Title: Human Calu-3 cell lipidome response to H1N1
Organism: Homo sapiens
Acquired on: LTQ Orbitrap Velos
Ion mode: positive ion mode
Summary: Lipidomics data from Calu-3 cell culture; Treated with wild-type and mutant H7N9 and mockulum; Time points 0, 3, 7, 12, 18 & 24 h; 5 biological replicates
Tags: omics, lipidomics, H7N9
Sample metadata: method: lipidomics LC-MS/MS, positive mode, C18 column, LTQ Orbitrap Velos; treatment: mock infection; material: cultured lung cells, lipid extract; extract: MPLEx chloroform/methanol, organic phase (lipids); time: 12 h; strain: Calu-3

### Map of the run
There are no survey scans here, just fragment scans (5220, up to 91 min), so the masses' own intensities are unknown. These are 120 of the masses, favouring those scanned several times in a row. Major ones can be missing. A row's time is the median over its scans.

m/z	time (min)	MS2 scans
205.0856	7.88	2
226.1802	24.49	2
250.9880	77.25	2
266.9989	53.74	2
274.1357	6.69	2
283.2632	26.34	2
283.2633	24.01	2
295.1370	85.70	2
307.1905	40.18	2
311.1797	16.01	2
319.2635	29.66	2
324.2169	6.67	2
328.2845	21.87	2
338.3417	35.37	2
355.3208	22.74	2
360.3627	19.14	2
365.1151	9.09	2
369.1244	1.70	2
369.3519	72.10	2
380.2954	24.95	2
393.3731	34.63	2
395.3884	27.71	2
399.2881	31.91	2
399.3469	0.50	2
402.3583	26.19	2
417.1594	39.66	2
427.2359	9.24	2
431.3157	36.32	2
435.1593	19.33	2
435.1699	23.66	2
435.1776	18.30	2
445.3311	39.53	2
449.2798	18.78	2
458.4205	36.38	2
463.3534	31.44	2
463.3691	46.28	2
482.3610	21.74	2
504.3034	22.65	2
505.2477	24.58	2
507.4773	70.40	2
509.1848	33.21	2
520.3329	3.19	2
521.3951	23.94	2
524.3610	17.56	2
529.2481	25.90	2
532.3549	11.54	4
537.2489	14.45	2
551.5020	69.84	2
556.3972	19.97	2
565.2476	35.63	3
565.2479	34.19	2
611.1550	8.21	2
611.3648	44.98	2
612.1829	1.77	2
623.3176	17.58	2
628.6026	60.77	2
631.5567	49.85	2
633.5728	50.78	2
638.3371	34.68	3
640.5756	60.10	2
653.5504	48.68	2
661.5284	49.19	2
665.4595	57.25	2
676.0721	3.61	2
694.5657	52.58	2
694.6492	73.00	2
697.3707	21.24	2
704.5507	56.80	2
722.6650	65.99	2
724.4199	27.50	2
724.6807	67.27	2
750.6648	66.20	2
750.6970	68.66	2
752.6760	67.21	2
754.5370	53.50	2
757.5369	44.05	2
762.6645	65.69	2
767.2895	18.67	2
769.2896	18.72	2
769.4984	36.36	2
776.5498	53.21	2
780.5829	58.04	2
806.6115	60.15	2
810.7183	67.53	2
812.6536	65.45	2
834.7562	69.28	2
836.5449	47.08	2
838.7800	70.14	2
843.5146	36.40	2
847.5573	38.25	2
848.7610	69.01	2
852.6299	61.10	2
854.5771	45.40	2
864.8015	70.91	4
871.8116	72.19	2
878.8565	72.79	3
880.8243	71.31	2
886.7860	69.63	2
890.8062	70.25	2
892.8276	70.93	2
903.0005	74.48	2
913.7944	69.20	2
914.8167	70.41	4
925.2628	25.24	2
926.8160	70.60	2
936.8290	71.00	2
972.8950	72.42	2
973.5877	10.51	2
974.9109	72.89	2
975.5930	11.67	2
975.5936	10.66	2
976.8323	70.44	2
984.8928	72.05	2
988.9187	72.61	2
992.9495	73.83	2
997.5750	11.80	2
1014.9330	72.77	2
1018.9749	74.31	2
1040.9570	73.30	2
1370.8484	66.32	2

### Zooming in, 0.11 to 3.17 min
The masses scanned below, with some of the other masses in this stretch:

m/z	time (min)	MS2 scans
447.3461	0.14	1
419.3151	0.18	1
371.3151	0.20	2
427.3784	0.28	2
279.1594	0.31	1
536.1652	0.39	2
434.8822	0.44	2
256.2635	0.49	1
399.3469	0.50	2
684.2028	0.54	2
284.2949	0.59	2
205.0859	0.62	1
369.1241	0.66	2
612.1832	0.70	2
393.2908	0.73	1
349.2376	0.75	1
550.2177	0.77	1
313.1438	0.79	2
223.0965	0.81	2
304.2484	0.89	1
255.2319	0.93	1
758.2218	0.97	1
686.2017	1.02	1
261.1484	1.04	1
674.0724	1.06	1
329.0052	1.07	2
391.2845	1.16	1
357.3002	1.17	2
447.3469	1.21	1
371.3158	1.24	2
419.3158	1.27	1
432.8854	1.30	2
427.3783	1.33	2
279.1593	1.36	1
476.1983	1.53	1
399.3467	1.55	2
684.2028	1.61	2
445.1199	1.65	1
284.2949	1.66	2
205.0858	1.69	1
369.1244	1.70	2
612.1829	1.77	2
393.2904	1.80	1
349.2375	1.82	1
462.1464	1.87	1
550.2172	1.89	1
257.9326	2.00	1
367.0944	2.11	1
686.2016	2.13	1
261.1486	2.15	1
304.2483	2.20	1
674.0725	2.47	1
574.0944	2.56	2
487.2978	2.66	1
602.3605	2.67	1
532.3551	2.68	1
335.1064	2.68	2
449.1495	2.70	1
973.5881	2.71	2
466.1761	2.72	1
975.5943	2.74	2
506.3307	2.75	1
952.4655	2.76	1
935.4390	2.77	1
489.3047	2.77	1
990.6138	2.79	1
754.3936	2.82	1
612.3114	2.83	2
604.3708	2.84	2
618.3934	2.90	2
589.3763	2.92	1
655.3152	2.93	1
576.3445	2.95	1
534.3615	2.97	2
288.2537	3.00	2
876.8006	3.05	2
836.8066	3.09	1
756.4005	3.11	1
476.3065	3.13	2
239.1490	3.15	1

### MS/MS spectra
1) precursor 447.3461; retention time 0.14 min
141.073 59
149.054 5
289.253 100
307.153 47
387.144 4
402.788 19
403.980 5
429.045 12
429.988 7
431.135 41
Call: Best ion formula, uncertain: C28H47O4+. Some main peaks are unassigned, so the spectrum may be mixed.

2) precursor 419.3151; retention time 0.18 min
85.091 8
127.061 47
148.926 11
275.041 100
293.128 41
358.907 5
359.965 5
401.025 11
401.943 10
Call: Best ion formula, uncertain: C26H43O4+. This scan alone may not settle the call. Some main peaks are unassigned, so the spectrum may be mixed.

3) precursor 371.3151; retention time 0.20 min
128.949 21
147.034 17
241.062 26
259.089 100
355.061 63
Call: Composition C22H43O4+; not identified further. This scan alone may not settle the call. Some main peaks are unassigned, so the spectrum may be mixed.

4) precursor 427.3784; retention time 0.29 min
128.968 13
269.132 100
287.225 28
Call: Composition C26H51O4+; not identified further. This scan alone may not settle the call. Some main peaks are unassigned, so the spectrum may be mixed.

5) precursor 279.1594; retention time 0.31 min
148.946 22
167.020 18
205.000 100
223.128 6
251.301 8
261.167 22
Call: Composition C16H23O4+; not identified further. This scan alone may not settle the call. Some main peaks are unassigned, so the spectrum may be mixed.

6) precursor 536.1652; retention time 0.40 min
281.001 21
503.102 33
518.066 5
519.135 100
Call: Reads as siloxane background ion. This scan alone may not settle the call. Confidence 0.93.

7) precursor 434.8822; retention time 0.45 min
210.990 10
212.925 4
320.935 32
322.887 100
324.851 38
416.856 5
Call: Reads as inorganic or metal-containing ion. Confidence 0.65.

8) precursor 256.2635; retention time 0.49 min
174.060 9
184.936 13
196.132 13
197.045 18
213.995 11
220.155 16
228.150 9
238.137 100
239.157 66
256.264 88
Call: Best ion formula, uncertain: C16H34NO+. Some main peaks are unassigned, so the spectrum may be mixed.

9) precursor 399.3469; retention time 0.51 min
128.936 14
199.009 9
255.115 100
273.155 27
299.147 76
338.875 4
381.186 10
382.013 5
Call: Composition C24H47O4+; not identified further. This scan alone may not settle the call. Some main peaks are unassigned, so the spectrum may be mixed.

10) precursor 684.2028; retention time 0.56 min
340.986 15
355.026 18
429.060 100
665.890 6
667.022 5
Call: Reads as siloxane background ion. This scan alone may not settle the call. Confidence 0.93.

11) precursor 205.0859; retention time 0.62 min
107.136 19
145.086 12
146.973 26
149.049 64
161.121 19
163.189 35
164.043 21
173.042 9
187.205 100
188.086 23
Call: Best ion formula, uncertain: C12H13O3+. This scan alone may not settle the call. Some main peaks are unassigned, so the spectrum may be mixed.

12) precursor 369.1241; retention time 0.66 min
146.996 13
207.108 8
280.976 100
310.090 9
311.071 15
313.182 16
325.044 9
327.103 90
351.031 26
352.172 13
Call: Best ion formula, uncertain: C21H22O4P+. This scan alone may not settle the call. Some main peaks are unassigned, so the spectrum may be mixed.

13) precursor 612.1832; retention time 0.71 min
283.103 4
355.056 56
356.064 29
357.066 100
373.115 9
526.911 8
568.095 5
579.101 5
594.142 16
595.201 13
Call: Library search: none. Tentative formulas, best first: C29H30N3O12+ 0.08.

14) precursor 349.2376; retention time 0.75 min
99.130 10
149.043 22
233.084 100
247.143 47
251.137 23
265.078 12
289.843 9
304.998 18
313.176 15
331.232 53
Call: Best ion formula, uncertain: C21H33O4+. Some main peaks are unassigned, so the spectrum may be mixed.

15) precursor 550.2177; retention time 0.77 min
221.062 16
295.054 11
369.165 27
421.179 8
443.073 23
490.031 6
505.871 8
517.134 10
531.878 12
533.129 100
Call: Reads as siloxane background ion. This scan alone may not settle the call. Confidence 0.93.

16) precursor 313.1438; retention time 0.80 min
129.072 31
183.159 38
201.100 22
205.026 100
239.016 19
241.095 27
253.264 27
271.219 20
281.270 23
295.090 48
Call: Best ion formula, uncertain: C19H21O4+. This scan alone may not settle the call. Some main peaks are unassigned, so the spectrum may be mixed.

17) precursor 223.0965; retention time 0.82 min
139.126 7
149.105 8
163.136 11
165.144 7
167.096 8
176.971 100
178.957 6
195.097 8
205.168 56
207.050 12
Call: Best ion formula, uncertain: C12H15O4+. This ion alone may not settle the call. Some main peaks are unassigned, so the spectrum may be mixed.

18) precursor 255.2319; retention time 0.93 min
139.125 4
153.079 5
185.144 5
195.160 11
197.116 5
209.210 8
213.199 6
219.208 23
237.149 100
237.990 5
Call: Best ion formula, uncertain: C16H31O2+. Some main peaks are unassigned, so the spectrum may be mixed.

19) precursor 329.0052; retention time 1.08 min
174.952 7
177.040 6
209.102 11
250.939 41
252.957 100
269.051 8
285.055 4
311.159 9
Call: Reads as inorganic or metal-containing ion. This scan alone may not settle the call. Confidence 0.78.

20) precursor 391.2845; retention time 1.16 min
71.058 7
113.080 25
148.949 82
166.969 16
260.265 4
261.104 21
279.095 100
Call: Best ion formula, uncertain: C24H39O4+. This scan alone may not settle the call. Some main peaks are unassigned, so the spectrum may be mixed.

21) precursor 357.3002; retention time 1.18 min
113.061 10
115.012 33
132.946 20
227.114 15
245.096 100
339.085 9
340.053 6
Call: Composition C21H41O4+; not identified further. This scan alone may not settle the call. Some main peaks are unassigned, so the spectrum may be mixed.

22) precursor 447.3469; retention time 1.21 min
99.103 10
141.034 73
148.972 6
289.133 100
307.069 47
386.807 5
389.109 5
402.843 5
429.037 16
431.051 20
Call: Best ion formula, uncertain: C28H47O4+. Some main peaks are unassigned, so the spectrum may be mixed.

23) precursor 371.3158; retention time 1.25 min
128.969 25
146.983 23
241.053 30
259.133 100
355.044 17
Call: Composition C22H43O4+; not identified further. This scan alone may not settle the call. Some main peaks are unassigned, so the spectrum may be mixed.

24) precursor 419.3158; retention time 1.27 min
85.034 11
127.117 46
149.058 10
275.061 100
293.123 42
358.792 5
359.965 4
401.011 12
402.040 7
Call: Best ion formula, uncertain: C26H43O4+. This scan alone may not settle the call. Some main peaks are unassigned, so the spectrum may be mixed.

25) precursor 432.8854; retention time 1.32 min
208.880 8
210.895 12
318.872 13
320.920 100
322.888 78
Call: Reads as inorganic or metal-containing ion. Confidence 0.80.

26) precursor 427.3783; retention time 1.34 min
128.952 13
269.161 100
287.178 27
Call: Composition C26H51O4+; not identified further. This scan alone may not settle the call. Some main peaks are unassigned, so the spectrum may be mixed.

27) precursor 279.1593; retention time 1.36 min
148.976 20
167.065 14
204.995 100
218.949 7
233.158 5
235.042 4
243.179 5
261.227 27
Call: Composition C16H23O4+; not identified further. This scan alone may not settle the call. Some main peaks are unassigned, so the spectrum may be mixed.

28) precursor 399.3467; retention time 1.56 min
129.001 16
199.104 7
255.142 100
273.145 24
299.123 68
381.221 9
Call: Composition C24H47O4+; not identified further. This scan alone may not settle the call. Some main peaks are unassigned, so the spectrum may be mixed.

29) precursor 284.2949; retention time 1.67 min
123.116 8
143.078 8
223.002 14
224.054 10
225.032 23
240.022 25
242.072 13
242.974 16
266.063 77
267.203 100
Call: Best ion formula, uncertain: C18H38NO+. Some main peaks are unassigned, so the spectrum may be mixed.

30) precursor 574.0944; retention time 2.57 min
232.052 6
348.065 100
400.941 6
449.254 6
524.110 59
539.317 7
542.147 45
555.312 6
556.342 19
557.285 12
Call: Composition C16H26N5O14P2+; not identified further. This scan alone may not settle the call. Some main peaks are unassigned, so the spectrum may be mixed.

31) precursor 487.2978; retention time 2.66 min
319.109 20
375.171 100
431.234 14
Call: Likely formula C29H43O4P ([M+H]+, ion C29H44O4P+). Confidence 0.94.
Chance of each structure for C29H43O4P [M+H]+:
  0.33 CC(C)(C)c1cc2c(c(C(C)(C)C)c1)OP(=O)(O)Oc1c(cc(C(C)(C)C)cc1C(C)(C)C)C2
  0.04 CC(C)(C)c1ccc2c(C(C)(C)C)c1Cc1c(C(C)(C)C)ccc(c1C(C)(C)C)OP(=O)(O)O2
  0.04 COP1(=O)Oc2c(cc(C(C)(C)C)cc2C(C)(C)C)-c2cc(C(C)(C)C)cc(C(C)(C)C)c2O1
  0.04 CC(C)(C)c1cc2c(c(C(C)(C)C)c1)Cc1c(cc(C(C)(C)C)cc1C(C)(C)C)OP(=O)(O)O2
  0.55 other
Fragment ions:
  431.234 = C25H36O4P+ (C4H8 lost)
  375.171 = C21H28O4P+
  319.109 = C17H20O4P+

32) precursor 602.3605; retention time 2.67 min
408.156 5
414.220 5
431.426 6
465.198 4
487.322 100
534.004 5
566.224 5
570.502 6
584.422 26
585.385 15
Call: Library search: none. Tentative formulas, best first: C34H53NO6P+ 0.09.

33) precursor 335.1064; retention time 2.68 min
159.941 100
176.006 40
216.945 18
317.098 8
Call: Composition C16H19N2O4S+; not identified further. This scan alone may not settle the call. Some main peaks are unassigned, so the spectrum may be mixed.

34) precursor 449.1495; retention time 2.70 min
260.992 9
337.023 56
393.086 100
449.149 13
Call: Best ion formula, uncertain: C19H31O8P2+. This scan alone may not settle the call. Confidence 0.71.
Chance of each structure for C19H30O8P2 [M+H]+:
  0.32 CC(C)(C)c1ccc(OP2(=O)OCC3(COP(=O)(O)OC3)CO2)c(C(C)(C)C)c1
  0.68 other
Fragment ions:
  449.149 = precursor
  393.086 = C15H23O8P2+ (C4H8 lost)
  337.023 = C11H15O8P2+
  260.992 = C5H11O8P2+

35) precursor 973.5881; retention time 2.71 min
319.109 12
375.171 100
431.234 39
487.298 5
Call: Best ion formula, uncertain: C58H87O8P2+. Confidence 0.83.
Fragment ions:
  375.171 = C21H28O4P+
  319.109 = C17H20O4P+

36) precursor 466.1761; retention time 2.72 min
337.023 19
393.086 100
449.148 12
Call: Best ion formula, uncertain: C19H34NO8P2+. This ion alone may not settle the call. Confidence 0.51.
Fragment ions:
  449.148 = C19H31O8P2+ (NH3 lost)
  393.086 = C15H23O8P2+ (C4H11N lost)
  337.023 = C11H15O8P2+

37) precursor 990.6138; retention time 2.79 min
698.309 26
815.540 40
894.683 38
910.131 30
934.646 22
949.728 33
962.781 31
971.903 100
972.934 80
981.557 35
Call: Best ion formula, uncertain: C58H90NO8P2+. This ion alone may not settle the call. Some main peaks are unassigned, so the spectrum may be mixed.

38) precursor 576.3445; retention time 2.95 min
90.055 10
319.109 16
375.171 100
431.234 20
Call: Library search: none. Tentative formulas, best first: C32H51NO6P+ 0.62. If C32H51NO6P+: peaks explained: 431.234 C25H36O4P+, 375.171 C21H28O4P+, 319.109 C17H20O4P+, 90.055 C3H8NO2+.

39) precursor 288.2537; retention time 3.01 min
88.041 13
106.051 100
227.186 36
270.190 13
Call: Best ion formula, uncertain: C16H34NO3+.

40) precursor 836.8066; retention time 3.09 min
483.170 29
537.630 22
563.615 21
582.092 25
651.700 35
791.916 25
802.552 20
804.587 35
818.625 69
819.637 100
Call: Best ion formula, uncertain: C53H106NO5+. Some main peaks are unassigned, so the spectrum may be mixed.

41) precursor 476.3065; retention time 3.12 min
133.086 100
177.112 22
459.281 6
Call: [M+NH4]+ of C20H42O11, probably decaethylene glycol, OCCOCCOCCOCCOCCOCCOCCOCCOCCOCCO. Confidence 0.85. Likely class: Organooxygen compounds.
Chance of each structure for C20H42O11 [M+NH4]+:
  0.85 decaethylene glycol, OCCOCCOCCOCCOCCOCCOCCOCCOCCOCCO
  0.15 other
Fragment ions:
  459.281 = C20H43O11+ (NH3 lost)
  177.112 = C8H17O4+ (*CCOCCOCCOCCO)
  133.086 = C6H13O3+ (*CCOCCOCCO)

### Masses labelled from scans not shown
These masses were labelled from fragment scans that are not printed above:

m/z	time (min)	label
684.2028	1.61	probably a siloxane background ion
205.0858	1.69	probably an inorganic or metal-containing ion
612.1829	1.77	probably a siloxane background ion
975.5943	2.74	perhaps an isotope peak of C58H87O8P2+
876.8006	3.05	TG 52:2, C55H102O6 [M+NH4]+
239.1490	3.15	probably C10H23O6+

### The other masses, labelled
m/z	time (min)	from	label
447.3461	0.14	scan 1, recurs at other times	tentatively C28H47O4+ (the spectrum may be mixed) (perhaps background, or a peak's tail)
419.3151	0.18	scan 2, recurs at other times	tentatively C26H43O4+ (the spectrum may be mixed) (perhaps background, or a peak's tail)
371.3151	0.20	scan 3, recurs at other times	probably C22H43O4+ (the spectrum may be mixed) (perhaps background, or a peak's tail)
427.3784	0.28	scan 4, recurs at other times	probably C26H51O4+ (the spectrum may be mixed) (perhaps background, or a peak's tail)
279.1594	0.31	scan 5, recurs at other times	probably C16H23O4+ (the spectrum may be mixed) (perhaps background, or a peak's tail)
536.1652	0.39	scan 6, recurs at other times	probably a siloxane background ion (perhaps background, or a peak's tail)
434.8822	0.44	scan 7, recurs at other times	probably an inorganic or metal-containing ion (perhaps background, or a peak's tail)
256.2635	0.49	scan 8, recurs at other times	tentatively C16H34NO+ (the spectrum may be mixed) (perhaps background, or a peak's tail)
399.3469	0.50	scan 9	probably C24H47O4+ (the spectrum may be mixed)
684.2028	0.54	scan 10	probably a siloxane background ion
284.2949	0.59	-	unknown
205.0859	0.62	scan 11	tentatively C12H13O3+ (the spectrum may be mixed)
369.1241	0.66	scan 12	tentatively C21H22O4P+ (the spectrum may be mixed)
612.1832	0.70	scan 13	unknown
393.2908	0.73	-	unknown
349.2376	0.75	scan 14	tentatively C21H33O4+ (the spectrum may be mixed)
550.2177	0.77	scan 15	probably a siloxane background ion
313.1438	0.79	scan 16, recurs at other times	tentatively C19H21O4+ (the spectrum may be mixed) (perhaps background, or a peak's tail)
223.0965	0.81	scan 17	tentatively C12H15O4+ (the spectrum may be mixed)
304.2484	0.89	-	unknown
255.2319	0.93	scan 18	tentatively C16H31O2+ (the spectrum may be mixed)
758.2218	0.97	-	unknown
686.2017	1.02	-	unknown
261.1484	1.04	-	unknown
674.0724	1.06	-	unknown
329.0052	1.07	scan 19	probably an inorganic or metal-containing ion
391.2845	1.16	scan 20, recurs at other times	tentatively C24H39O4+ (the spectrum may be mixed) (perhaps background, or a peak's tail)
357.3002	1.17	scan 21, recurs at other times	probably C21H41O4+ (the spectrum may be mixed) (perhaps background, or a peak's tail)
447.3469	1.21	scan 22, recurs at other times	tentatively C28H47O4+ (the spectrum may be mixed) (perhaps background, or a peak's tail)
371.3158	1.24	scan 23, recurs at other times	probably C22H43O4+ (the spectrum may be mixed) (perhaps background, or a peak's tail)
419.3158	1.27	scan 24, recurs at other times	tentatively C26H43O4+ (the spectrum may be mixed) (perhaps background, or a peak's tail)
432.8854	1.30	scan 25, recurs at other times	probably an inorganic or metal-containing ion (perhaps background, or a peak's tail)
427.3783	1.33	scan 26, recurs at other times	probably C26H51O4+ (the spectrum may be mixed) (perhaps background, or a peak's tail)
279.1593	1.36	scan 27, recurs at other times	probably C16H23O4+ (the spectrum may be mixed) (perhaps background, or a peak's tail)
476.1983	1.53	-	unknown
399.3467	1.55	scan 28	probably C24H47O4+ (the spectrum may be mixed)
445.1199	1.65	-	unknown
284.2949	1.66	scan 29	tentatively C18H38NO+ (the spectrum may be mixed)
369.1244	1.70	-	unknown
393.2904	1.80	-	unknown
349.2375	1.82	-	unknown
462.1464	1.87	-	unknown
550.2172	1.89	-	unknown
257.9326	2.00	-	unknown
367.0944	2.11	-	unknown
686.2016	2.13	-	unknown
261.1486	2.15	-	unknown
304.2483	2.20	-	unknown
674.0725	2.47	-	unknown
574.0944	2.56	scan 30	probably C16H26N5O14P2+ (the spectrum may be mixed)
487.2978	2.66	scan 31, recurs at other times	probably C29H43O4P [M+H]+ (perhaps background, or a peak's tail)
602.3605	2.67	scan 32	unknown
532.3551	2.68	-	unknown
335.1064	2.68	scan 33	probably C16H19N2O4S+ (the spectrum may be mixed)
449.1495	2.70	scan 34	tentatively C19H31O8P2+
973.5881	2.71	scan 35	tentatively C58H87O8P2+
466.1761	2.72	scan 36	tentatively C19H34NO8P2+
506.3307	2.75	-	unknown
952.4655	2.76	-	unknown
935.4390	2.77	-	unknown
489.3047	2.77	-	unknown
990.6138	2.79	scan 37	tentatively C58H90NO8P2+ (the spectrum may be mixed)
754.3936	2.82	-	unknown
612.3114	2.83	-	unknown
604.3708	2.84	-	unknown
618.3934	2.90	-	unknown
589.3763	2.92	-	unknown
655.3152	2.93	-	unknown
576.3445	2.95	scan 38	unknown
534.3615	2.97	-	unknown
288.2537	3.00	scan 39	tentatively C16H34NO3+
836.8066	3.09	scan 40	tentatively C53H106NO5+ (the spectrum may be mixed)
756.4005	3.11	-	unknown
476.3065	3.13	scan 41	likely decaethylene glycol, C20H42O11 [M+NH4]+, usually a lab contaminant